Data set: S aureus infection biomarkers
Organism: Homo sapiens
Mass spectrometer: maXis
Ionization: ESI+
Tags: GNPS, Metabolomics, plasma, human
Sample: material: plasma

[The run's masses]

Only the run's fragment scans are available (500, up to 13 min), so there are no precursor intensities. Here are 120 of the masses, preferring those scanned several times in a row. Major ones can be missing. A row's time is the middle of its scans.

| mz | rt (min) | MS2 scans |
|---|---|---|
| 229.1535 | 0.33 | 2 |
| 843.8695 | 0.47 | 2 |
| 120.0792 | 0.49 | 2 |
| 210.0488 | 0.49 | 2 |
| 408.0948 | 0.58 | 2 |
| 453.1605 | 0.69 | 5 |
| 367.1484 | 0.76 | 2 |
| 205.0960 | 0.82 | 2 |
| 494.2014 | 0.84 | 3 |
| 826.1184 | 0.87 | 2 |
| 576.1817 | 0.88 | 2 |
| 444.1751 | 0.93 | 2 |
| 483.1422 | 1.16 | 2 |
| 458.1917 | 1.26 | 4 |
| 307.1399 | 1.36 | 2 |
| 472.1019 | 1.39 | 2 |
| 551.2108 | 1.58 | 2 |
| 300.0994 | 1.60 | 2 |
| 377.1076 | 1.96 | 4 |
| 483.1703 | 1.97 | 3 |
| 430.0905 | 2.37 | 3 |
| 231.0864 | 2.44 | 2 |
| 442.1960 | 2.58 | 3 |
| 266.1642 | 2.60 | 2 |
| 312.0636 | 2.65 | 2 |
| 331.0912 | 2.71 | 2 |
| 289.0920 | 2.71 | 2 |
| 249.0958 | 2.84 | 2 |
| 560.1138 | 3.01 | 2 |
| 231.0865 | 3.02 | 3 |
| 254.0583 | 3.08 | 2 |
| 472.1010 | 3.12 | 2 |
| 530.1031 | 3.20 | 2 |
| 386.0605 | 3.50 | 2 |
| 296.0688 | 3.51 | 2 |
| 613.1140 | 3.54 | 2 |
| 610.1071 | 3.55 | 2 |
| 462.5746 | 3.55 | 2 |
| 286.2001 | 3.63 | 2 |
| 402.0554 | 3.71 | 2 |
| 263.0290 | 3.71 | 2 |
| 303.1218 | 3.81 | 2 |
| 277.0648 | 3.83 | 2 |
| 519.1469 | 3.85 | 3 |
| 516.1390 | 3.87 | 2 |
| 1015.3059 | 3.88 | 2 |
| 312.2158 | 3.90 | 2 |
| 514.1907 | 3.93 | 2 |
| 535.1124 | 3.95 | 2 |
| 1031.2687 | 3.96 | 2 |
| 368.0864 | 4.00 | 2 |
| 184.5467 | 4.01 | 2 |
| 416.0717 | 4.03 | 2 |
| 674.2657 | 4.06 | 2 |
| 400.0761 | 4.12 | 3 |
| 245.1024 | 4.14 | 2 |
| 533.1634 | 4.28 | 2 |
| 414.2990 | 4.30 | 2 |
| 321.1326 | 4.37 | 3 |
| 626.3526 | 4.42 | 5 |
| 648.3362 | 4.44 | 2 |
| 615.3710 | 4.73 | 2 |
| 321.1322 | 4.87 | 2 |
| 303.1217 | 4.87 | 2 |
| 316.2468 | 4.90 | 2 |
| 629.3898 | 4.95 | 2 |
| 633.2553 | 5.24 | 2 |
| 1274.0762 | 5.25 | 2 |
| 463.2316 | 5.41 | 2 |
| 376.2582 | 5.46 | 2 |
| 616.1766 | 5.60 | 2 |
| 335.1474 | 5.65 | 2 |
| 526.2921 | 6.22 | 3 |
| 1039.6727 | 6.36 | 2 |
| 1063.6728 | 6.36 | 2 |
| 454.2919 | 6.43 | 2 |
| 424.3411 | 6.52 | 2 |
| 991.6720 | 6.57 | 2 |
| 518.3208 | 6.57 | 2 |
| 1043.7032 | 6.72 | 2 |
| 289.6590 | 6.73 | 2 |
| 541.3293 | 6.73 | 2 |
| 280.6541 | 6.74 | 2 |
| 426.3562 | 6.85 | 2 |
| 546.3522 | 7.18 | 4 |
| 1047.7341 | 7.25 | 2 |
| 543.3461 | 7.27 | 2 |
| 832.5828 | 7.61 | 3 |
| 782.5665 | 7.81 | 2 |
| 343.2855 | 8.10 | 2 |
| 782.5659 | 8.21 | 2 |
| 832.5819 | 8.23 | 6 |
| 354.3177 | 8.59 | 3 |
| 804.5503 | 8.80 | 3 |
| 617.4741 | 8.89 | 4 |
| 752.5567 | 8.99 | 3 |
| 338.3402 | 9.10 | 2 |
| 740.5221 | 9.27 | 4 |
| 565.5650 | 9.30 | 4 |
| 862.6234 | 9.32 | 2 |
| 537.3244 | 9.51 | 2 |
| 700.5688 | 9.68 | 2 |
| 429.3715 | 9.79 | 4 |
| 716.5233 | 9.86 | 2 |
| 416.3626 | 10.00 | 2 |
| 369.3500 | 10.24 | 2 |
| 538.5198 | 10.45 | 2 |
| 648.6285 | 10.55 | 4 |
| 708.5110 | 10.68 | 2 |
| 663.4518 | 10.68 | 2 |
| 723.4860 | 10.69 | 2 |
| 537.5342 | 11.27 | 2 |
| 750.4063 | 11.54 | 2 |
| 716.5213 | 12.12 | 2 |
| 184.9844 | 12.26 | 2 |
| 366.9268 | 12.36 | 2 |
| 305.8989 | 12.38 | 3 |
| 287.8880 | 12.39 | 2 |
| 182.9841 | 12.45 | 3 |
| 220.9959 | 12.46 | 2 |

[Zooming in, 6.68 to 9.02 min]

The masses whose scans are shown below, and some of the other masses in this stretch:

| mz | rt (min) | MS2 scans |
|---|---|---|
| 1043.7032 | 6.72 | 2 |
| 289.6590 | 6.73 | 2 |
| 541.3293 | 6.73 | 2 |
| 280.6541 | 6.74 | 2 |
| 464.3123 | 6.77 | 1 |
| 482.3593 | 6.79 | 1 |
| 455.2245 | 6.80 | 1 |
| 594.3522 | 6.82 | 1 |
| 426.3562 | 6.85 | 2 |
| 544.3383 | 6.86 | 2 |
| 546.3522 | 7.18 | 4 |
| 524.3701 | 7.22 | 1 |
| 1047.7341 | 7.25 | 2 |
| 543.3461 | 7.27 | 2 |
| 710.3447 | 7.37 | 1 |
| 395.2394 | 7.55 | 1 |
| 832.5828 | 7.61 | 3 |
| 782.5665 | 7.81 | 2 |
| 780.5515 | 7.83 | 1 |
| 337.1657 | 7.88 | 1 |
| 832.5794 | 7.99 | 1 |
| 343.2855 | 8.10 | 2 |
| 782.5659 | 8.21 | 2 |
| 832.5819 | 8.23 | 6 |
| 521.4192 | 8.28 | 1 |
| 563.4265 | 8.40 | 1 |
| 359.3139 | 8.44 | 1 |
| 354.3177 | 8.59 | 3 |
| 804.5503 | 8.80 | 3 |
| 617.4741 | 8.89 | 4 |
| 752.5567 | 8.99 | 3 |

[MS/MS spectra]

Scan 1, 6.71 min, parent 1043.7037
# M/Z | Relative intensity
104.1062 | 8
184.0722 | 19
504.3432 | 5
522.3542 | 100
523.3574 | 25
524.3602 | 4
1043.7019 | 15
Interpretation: The ion is C52H105N2O14P2+. Much of the strong signal is not assigned to this ion.

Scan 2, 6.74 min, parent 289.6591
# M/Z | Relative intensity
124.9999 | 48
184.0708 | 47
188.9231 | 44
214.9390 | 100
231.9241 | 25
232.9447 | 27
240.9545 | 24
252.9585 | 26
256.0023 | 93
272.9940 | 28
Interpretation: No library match. No confident formula.

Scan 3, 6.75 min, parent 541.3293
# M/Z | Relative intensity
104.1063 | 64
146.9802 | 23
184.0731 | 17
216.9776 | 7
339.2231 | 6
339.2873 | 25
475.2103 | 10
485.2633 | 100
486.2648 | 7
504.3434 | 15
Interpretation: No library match. No confident formula. Mass differences fit C4H8 to 485.2633. Fragments with one fitting formula: 104.1063 C5H14NO+. Possible markers: 104.1063 (choline).

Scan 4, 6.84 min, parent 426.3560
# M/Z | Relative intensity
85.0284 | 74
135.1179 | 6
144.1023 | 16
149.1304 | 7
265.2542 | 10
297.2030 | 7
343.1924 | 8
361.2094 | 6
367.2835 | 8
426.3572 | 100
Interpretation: CAR 18:1, C25H47NO4, [M+H]+; acylcarnitine by its class-specific fragments.
Peak assignments: 85.0284: C4H5O2+ | 297.2030: C17H29O4+ | 367.2835: C22H39O4+ | 426.3572: precursor

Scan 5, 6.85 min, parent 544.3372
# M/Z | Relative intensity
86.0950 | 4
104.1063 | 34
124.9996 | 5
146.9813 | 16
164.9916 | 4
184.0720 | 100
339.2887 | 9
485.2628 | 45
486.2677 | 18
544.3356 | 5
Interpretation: The ion is C26H52NNaO7P+. Estimated probability 1.00.
Peak assignments: 104.1063: C5H14NO+ | 146.9813: C2H5NaO4P+ | 339.2887: C21H39O3+ | 485.2628: C23H43NaO7P+ | 544.3356: precursor

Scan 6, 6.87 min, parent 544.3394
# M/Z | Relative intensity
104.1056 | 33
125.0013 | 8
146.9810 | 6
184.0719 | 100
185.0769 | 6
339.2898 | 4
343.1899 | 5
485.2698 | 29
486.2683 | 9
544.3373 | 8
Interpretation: Likely the lipid LPC 20:4 (C28H50NO7P, [M+H]+). Estimated probability 0.85.
Peak assignments: 104.1056: C5H14NO+ | 184.0719: C5H15NO4P+ | 544.3373: precursor

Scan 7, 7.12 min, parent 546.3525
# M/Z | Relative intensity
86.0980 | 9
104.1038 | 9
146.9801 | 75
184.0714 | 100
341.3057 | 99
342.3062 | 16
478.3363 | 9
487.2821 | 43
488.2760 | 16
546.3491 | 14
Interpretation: Tentatively the lipid LPC 20:3 (C28H52NO7P, [M+H]+). A better scan would help confirm this. Estimated probability 0.66.
Peak assignments: 184.0714: C5H15NO4P+ | 341.3057: C24H39N+• | 488.2760: C24H43NO7P+ | 546.3491: precursor

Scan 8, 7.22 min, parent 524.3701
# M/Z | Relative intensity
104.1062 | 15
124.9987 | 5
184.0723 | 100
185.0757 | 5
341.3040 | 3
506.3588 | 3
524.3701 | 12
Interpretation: lysophosphatidylcholine; LPC 18:0; C26H54NO7P; [M+H]+.
Peak assignments: 104.1062: C5H14NO+ | 124.9987: C2H6O4P+ | 184.0723: C5H15NO4P+ | 524.3701: precursor

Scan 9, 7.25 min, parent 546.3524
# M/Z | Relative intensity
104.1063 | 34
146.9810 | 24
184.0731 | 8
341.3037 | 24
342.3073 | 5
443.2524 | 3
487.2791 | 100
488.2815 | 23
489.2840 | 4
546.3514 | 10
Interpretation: Elutes with scan 8, and together they fit one molecule, C26H54NO7P, as [M+H]+ there and [M+Na]+ here. C26H54NO7P, seen as [M+Na]+: LPC 18:0. The spectrum gives chain length, not branching or attachment site.
Peak assignments: 104.1063: C5H14NO+ | 146.9810: C2H5NaO4P+ | 341.3037: C21H41O3+ | 443.2524: C21H41NaO6P+ | 487.2791: C23H45NaO7P+ | 546.3514: precursor

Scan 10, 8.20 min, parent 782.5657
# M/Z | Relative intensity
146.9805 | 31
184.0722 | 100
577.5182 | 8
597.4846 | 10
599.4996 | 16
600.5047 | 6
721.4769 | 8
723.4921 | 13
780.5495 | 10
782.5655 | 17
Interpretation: The ion is C42H82NNaO8P+. Estimated probability 0.97. Likely class: Glycerophospholipids.
Peak assignments: 146.9805: C2H5NaO4P+ | 723.4921: C39H73NaO8P+ | 782.5655: precursor

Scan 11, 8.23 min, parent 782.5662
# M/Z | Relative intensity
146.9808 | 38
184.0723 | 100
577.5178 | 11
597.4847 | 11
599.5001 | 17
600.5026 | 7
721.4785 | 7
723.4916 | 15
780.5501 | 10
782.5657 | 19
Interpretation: The ion is C42H82NNaO8P+. Estimated probability 0.97. Likely class: Glycerophospholipids.
Peak assignments: 146.9808: C2H5NaO4P+ | 577.5178: C37H69O4+ | 723.4916: C39H73NaO8P+ | 782.5657: precursor

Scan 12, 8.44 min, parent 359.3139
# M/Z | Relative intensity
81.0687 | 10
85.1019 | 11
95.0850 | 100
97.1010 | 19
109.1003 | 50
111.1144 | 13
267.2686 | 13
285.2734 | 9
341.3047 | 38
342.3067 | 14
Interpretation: Level 3: C21H42O4 | [M+H]+ | MG 18:0 or isomer. Class: monoacylglycerol.
Peak assignments: 81.0687: C6H9+ | 95.0850: C7H11+ | 97.1010: C7H13+ | 109.1003: C8H13+ | 341.3047: C21H41O3+

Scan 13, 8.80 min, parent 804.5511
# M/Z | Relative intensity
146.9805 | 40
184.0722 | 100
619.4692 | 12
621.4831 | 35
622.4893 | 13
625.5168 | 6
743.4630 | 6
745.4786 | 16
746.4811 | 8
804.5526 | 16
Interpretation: The ion is C44H80NNaO8P+. Estimated probability 0.98. Likely class: Glycerophospholipids.
Peak assignments: 146.9805: C2H5NaO4P+ | 625.5168: C41H69O4+ | 804.5526: precursor

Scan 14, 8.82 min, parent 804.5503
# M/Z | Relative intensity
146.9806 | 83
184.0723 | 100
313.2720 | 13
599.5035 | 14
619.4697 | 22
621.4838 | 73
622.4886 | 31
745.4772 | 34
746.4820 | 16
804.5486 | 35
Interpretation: The ion is C44H80NNaO8P+. Estimated probability 0.98. Likely class: Glycerophospholipids.
Peak assignments: 146.9806: C2H5NaO4P+ | 313.2720: C19H37O3+ | 745.4772: C41H71NaO8P+ | 804.5486: precursor

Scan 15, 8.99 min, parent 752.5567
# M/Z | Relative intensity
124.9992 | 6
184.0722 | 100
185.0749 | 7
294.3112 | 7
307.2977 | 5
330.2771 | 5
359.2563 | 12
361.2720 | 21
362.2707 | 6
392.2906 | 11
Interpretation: The ion is C43H79NO7P+. Estimated probability 0.92. Likely class: Glycerophospholipids.
Peak assignments: 124.9992: C2H6O4P+ | 184.0722: C5H15NO4P+ | 307.2977: C21H39O+ | 330.2771: C22H36NO+ | 359.2563: C23H35O3+ | 361.2720: C23H37O3+

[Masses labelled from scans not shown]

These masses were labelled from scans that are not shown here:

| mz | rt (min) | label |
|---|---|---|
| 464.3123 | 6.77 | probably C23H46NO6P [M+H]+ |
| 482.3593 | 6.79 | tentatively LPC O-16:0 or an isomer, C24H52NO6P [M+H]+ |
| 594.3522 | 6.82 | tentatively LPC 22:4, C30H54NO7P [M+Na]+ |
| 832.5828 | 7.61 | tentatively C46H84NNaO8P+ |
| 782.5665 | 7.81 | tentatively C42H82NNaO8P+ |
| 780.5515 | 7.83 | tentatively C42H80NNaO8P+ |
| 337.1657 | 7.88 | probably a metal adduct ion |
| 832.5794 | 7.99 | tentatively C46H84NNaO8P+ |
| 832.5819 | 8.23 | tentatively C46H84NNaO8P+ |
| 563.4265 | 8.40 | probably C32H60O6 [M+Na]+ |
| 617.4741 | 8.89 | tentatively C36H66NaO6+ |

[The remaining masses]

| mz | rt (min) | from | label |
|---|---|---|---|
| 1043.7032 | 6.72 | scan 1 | probably C52H105N2O14P2+ (the spectrum may be mixed) |
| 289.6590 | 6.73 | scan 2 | not assigned |
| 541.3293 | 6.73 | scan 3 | not assigned |
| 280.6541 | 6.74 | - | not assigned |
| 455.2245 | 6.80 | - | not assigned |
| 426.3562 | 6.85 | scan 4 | CAR 18:1, C25H47NO4 [M+H]+ |
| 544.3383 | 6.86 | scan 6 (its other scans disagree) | likely LPC 20:4, C28H50NO7P [M+H]+ |
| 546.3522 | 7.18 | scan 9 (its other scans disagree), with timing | probably [M+Na]+ of the molecule that gives 524.3701 (LPC 18:0) |
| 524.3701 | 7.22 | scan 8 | LPC 18:0, C26H54NO7P [M+H]+ |
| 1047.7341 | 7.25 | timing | probably [2M+H]+ of the molecule that gives 524.3701 (LPC 18:0) |
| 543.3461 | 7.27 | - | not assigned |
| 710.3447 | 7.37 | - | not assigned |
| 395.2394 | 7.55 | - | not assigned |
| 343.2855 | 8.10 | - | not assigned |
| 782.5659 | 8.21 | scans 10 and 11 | C42H82NNaO8P+ |
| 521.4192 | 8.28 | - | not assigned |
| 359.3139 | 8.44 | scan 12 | tentatively MG 18:0 or an isomer, C21H42O4 [M+H]+ |
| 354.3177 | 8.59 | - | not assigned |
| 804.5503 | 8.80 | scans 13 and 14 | C44H80NNaO8P+ |
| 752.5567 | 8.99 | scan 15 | C43H79NO7P+ |

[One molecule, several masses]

- At 7.22 min, 3 masses probably come from one molecule, LPC 18:0 (C26H54NO7P): 524.3701 [M+H]+, 546.3522 [M+Na]+ and 1047.7341 [2M+H]+.